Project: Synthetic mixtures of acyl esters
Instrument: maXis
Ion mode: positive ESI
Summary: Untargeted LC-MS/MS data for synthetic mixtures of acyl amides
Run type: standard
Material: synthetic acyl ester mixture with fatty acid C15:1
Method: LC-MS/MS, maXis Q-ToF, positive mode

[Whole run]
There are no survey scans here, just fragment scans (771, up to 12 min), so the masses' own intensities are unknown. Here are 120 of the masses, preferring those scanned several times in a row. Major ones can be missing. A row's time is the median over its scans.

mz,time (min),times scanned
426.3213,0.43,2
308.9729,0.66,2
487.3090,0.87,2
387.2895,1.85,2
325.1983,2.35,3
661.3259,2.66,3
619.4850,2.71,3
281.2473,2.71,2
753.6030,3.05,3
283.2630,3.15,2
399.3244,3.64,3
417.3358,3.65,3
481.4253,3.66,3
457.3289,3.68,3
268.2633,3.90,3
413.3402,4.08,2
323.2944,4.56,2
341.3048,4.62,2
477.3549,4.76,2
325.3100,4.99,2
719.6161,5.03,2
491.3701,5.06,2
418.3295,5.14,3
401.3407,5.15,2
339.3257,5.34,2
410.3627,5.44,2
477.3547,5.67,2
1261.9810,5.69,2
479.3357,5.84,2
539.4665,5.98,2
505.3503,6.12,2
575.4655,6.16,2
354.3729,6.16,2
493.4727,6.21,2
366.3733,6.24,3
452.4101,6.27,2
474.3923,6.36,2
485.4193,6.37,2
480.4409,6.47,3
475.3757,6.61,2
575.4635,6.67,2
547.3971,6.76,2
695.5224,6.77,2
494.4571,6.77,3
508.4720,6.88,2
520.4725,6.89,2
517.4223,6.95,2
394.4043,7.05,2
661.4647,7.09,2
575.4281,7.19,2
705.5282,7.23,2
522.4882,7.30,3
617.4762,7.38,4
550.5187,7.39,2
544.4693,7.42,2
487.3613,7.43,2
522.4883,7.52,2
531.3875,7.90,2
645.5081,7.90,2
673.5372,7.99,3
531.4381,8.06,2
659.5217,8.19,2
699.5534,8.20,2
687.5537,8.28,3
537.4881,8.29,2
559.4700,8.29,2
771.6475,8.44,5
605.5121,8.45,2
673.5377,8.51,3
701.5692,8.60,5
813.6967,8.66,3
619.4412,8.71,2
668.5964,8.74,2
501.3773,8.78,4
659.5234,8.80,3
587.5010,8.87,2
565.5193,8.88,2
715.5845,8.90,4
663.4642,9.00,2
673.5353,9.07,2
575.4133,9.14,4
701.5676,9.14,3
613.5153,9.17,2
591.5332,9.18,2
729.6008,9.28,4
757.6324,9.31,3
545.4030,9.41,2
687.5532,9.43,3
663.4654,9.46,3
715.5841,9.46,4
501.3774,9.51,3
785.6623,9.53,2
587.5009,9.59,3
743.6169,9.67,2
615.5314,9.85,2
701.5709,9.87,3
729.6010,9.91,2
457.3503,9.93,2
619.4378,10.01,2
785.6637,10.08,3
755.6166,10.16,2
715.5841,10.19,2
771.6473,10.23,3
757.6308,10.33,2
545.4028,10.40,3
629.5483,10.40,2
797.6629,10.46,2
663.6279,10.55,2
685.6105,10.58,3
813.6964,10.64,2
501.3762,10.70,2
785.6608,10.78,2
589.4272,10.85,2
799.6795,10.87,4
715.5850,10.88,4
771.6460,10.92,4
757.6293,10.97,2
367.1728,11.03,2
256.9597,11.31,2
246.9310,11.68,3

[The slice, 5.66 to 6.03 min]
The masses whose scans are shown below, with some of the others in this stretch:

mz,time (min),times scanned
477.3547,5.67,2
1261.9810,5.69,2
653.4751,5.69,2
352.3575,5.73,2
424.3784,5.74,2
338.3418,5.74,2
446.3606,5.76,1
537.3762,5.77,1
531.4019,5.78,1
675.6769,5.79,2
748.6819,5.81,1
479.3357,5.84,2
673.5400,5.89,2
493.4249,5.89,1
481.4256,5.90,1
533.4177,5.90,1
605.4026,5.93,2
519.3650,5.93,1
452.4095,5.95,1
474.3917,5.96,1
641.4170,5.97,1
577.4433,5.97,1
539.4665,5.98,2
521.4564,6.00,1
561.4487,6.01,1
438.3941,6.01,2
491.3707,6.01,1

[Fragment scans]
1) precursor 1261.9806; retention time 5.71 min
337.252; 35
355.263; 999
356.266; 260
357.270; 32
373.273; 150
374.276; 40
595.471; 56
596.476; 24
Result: [2M+H]+ of C39H66O6; probably CCCCC=CCCCCCCCCC(=O)OC1CCC2(C)C(C1)CC(O)C1C2CC(O)C2(C)C(C(C)CCC(=O)O)CCC12 or a near isomer. Confidence 0.70. Likely class: Steroids and steroid derivatives. This ion alone may not settle the call.
Peak assignments:
  m/z 355.263 C24H35O2+
  m/z 373.273 C24H37O3+

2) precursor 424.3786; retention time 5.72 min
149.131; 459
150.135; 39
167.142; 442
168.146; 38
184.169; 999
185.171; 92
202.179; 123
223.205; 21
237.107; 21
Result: Ion formula C26H50NO3+; adduct and structure open. Confidence 0.99.
Peak assignments:
  m/z 149.131 C11H17+
  m/z 167.142 C11H19O+
  m/z 184.169 C11H22NO+
  m/z 202.179 C11H24NO2+

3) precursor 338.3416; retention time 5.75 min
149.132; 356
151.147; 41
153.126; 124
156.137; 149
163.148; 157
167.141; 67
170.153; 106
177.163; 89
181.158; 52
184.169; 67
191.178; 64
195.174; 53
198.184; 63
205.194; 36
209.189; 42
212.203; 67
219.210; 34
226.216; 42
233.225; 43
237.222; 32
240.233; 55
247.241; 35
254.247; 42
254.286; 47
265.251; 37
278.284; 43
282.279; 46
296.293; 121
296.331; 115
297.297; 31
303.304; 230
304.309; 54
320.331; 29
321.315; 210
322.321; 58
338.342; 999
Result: Tentatively the lipid FA 22:1 amide (C22H43NO, [M+H]+). Confidence 0.70.
Peak assignments:
  m/z 149.132 C11H17+
  m/z 151.147 C11H19+
  m/z 153.126 C10H17O+
  m/z 156.137 C9H18NO+
  m/z 163.148 C12H19+
  m/z 170.153 C10H20NO+
  m/z 177.163 C13H21+
  m/z 181.158 C12H21O+
  m/z 184.169 C11H22NO+
  m/z 195.174 C13H23O+
  m/z 198.184 C12H24NO+
  m/z 209.189 C14H25O+
  m/z 226.216 C14H28NO+
  m/z 254.247 C16H32NO+ (loss of C6H12)
  m/z 265.251 C18H33O+ (loss of C4H11N)
  m/z 278.284 C19H36N+ (loss of C3H8O)
  m/z 282.279 C18H36NO+ (loss of C4H8)
  m/z 296.293 C19H38NO+ (loss of C3H6)
  m/z 303.304 C22H39+ (loss of H2O + NH3)
  m/z 338.342 C22H44NO+ (precursor)

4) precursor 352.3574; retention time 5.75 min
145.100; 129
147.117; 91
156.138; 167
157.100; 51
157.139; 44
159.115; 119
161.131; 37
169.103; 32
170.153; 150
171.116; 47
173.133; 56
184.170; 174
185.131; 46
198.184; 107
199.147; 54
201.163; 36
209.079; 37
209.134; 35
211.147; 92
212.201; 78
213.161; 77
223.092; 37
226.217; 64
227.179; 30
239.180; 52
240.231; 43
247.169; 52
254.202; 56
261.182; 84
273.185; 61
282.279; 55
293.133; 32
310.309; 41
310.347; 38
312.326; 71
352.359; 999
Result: Mass differences fit C3H6 to 310.309. Small ions: 170.153 C10H20NO+, 156.138 C9H18NO+, 147.117 C11H15+.

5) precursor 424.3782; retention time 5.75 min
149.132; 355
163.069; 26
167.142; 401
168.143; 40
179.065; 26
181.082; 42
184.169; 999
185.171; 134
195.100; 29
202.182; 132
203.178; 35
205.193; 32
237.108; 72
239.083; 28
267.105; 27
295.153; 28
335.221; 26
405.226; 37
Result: Best ion formula, uncertain: C26H50NO3+. This ion alone may not settle the call. Confidence 0.89.
Peak assignments:
  m/z 149.132 C11H17+
  m/z 167.142 C11H19O+
  m/z 184.169 C11H22NO+

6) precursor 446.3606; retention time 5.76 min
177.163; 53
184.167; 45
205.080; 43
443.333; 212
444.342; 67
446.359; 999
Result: Best ion formula, uncertain: C26H49NNaO3+. This ion alone may not settle the call.

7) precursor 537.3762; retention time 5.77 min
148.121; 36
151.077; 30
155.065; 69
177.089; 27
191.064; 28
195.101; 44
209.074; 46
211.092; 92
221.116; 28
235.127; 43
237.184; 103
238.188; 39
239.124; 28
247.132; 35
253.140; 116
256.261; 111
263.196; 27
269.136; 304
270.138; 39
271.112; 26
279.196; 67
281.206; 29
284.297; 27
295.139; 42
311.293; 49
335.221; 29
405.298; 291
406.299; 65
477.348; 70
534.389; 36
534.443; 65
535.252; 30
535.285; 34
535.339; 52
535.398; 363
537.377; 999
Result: Best ion formula, uncertain: C29H54NaO7+.

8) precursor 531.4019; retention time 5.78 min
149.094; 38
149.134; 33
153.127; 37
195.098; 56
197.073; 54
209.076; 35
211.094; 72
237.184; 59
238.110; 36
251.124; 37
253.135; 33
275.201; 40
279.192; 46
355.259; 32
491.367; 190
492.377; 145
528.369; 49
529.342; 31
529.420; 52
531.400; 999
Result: Best ion formula, uncertain: C31H56NaO5+. This ion alone may not settle the call.

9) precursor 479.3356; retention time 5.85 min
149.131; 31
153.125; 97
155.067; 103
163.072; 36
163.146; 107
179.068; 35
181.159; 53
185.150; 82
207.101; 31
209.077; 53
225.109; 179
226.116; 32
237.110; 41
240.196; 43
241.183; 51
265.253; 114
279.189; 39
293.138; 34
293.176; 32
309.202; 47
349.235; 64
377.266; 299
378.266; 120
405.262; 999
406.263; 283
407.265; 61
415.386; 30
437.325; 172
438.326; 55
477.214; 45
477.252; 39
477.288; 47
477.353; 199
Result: Best ion formula, uncertain: C26H48NaO6+. A better scan would help confirm this.

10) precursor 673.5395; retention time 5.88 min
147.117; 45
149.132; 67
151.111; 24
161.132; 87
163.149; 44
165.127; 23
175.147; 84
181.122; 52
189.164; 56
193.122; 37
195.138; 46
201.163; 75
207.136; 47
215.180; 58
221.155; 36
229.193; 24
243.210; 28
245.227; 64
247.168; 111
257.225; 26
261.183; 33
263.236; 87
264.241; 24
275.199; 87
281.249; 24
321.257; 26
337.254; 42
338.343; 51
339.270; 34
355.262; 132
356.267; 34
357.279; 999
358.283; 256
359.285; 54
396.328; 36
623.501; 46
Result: Ion formula C42H73O6+; adduct and structure open.

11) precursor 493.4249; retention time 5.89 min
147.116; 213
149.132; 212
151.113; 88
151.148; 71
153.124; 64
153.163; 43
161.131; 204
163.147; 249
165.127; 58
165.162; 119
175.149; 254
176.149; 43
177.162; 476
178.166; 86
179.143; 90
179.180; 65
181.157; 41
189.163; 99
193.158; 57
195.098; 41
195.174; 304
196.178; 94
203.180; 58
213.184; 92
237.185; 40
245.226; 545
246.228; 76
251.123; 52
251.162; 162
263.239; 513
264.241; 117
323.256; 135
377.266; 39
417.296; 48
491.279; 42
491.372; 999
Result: Ion formula C31H57O4+; adduct and structure open. Confidence 0.98. Likely class: Fatty Acyls.
Peak assignments:
  m/z 147.116 C11H15+
  m/z 149.132 C11H17+
  m/z 151.148 C11H19+
  m/z 153.163 C11H21+
  m/z 161.131 C12H17+
  m/z 163.147 C12H19+
  m/z 165.127 C11H17O+
  m/z 177.162 C13H21+
  m/z 179.143 C12H19O+
  m/z 181.157 C12H21O+
  m/z 189.163 C14H21+
  m/z 193.158 C13H21O+
  m/z 195.174 C13H23O+
  m/z 213.184 C13H25O2+
  m/z 245.226 C18H29+
  m/z 323.256 C20H35O3+

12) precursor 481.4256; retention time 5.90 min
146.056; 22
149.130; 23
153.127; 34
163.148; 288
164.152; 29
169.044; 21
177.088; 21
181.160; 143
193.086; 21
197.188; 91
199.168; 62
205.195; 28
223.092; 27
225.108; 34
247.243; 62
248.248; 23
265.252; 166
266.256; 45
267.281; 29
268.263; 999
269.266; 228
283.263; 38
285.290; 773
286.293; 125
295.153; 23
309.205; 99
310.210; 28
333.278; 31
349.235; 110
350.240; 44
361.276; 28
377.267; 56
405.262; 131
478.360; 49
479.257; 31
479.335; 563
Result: Ion formula C30H57O4+; adduct and structure open. A better scan would help confirm this.

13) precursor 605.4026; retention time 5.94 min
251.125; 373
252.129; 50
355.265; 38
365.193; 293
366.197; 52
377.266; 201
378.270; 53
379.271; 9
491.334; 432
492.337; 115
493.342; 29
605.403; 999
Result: Ion C33H58NaO8+, likely [M+Na]+ of C33H58O8; structure open. Confidence 0.78.
Peak assignments:
  m/z 251.125 C12H20NaO4+
  m/z 365.193 C18H30NaO6+
  m/z 377.266 C23H37O4+
  m/z 491.334 C29H47O6+
  m/z 605.403 C33H58NaO8+ (precursor)

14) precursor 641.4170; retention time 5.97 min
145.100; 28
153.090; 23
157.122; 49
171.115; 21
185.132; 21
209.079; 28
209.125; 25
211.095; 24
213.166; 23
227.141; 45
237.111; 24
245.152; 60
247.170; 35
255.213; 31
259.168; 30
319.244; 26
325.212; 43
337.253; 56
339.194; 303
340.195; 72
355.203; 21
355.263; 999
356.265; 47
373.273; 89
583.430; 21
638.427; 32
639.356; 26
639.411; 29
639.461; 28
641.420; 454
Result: Best ion formula, uncertain: C40H58NaO5+. This ion alone may not settle the call.

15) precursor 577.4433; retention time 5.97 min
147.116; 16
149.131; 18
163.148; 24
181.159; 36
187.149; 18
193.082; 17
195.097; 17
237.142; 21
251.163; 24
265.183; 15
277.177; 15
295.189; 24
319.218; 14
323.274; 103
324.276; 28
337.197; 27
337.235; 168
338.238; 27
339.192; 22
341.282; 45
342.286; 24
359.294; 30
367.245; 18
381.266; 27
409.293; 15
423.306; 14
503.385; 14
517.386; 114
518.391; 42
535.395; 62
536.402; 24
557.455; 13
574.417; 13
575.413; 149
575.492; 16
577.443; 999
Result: Mass differences fit C3H6 to 535.395. Small ions: 163.148 C12H19+, 147.116 C11H15+.

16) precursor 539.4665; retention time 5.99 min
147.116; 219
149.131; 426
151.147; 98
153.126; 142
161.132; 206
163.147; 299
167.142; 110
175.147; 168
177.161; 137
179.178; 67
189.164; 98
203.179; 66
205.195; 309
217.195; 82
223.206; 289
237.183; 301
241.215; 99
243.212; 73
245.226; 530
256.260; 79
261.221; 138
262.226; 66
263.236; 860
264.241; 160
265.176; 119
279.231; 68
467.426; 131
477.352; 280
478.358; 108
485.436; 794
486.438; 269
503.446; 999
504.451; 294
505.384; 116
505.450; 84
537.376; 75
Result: Best ion formula, uncertain: C33H63O5+. A better scan would help confirm this.

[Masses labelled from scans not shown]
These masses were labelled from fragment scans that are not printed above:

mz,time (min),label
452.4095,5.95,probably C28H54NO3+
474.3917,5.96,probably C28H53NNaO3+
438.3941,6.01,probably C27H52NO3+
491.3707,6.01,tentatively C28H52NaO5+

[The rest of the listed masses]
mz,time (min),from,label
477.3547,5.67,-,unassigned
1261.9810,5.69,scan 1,"likely CCCCC=CCCCCCCCCC(=O)OC1CCC2(C)C(C1)CC(O)C1C2CC(O)C2(C)C(C(C)CCC(=O)O)CCC12 or an isomer, C39H66O6 [2M+H]+"
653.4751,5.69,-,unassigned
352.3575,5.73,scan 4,unassigned
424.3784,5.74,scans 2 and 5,C26H50NO3+
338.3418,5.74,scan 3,"tentatively FA 22:1 amide, C22H43NO [M+H]+, usually a lab contaminant"
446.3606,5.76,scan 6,tentatively C26H49NNaO3+
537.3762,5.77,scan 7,tentatively C29H54NaO7+
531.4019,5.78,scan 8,tentatively C31H56NaO5+
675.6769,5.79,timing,"probably [2M+H]+ of the molecule that gives 338.3418 (tentatively FA 22:1 amide), usually a lab contaminant"
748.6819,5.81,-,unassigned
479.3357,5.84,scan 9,tentatively C26H48NaO6+
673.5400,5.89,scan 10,probably C42H73O6+
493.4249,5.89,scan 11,C31H57O4+
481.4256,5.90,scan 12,probably C30H57O4+
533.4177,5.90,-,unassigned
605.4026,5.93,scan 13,probably C33H58O8 [M+Na]+
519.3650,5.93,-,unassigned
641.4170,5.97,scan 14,tentatively C40H58NaO5+
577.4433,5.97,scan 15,unassigned
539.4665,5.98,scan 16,tentatively C33H63O5+
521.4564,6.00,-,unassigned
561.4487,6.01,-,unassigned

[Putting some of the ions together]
- At 5.74 min, 2 masses probably come from one molecule, tentatively FA 22:1 amide (C22H43NO), usually a lab contaminant: 338.3418 [M+H]+ and 675.6769 [2M+H]+.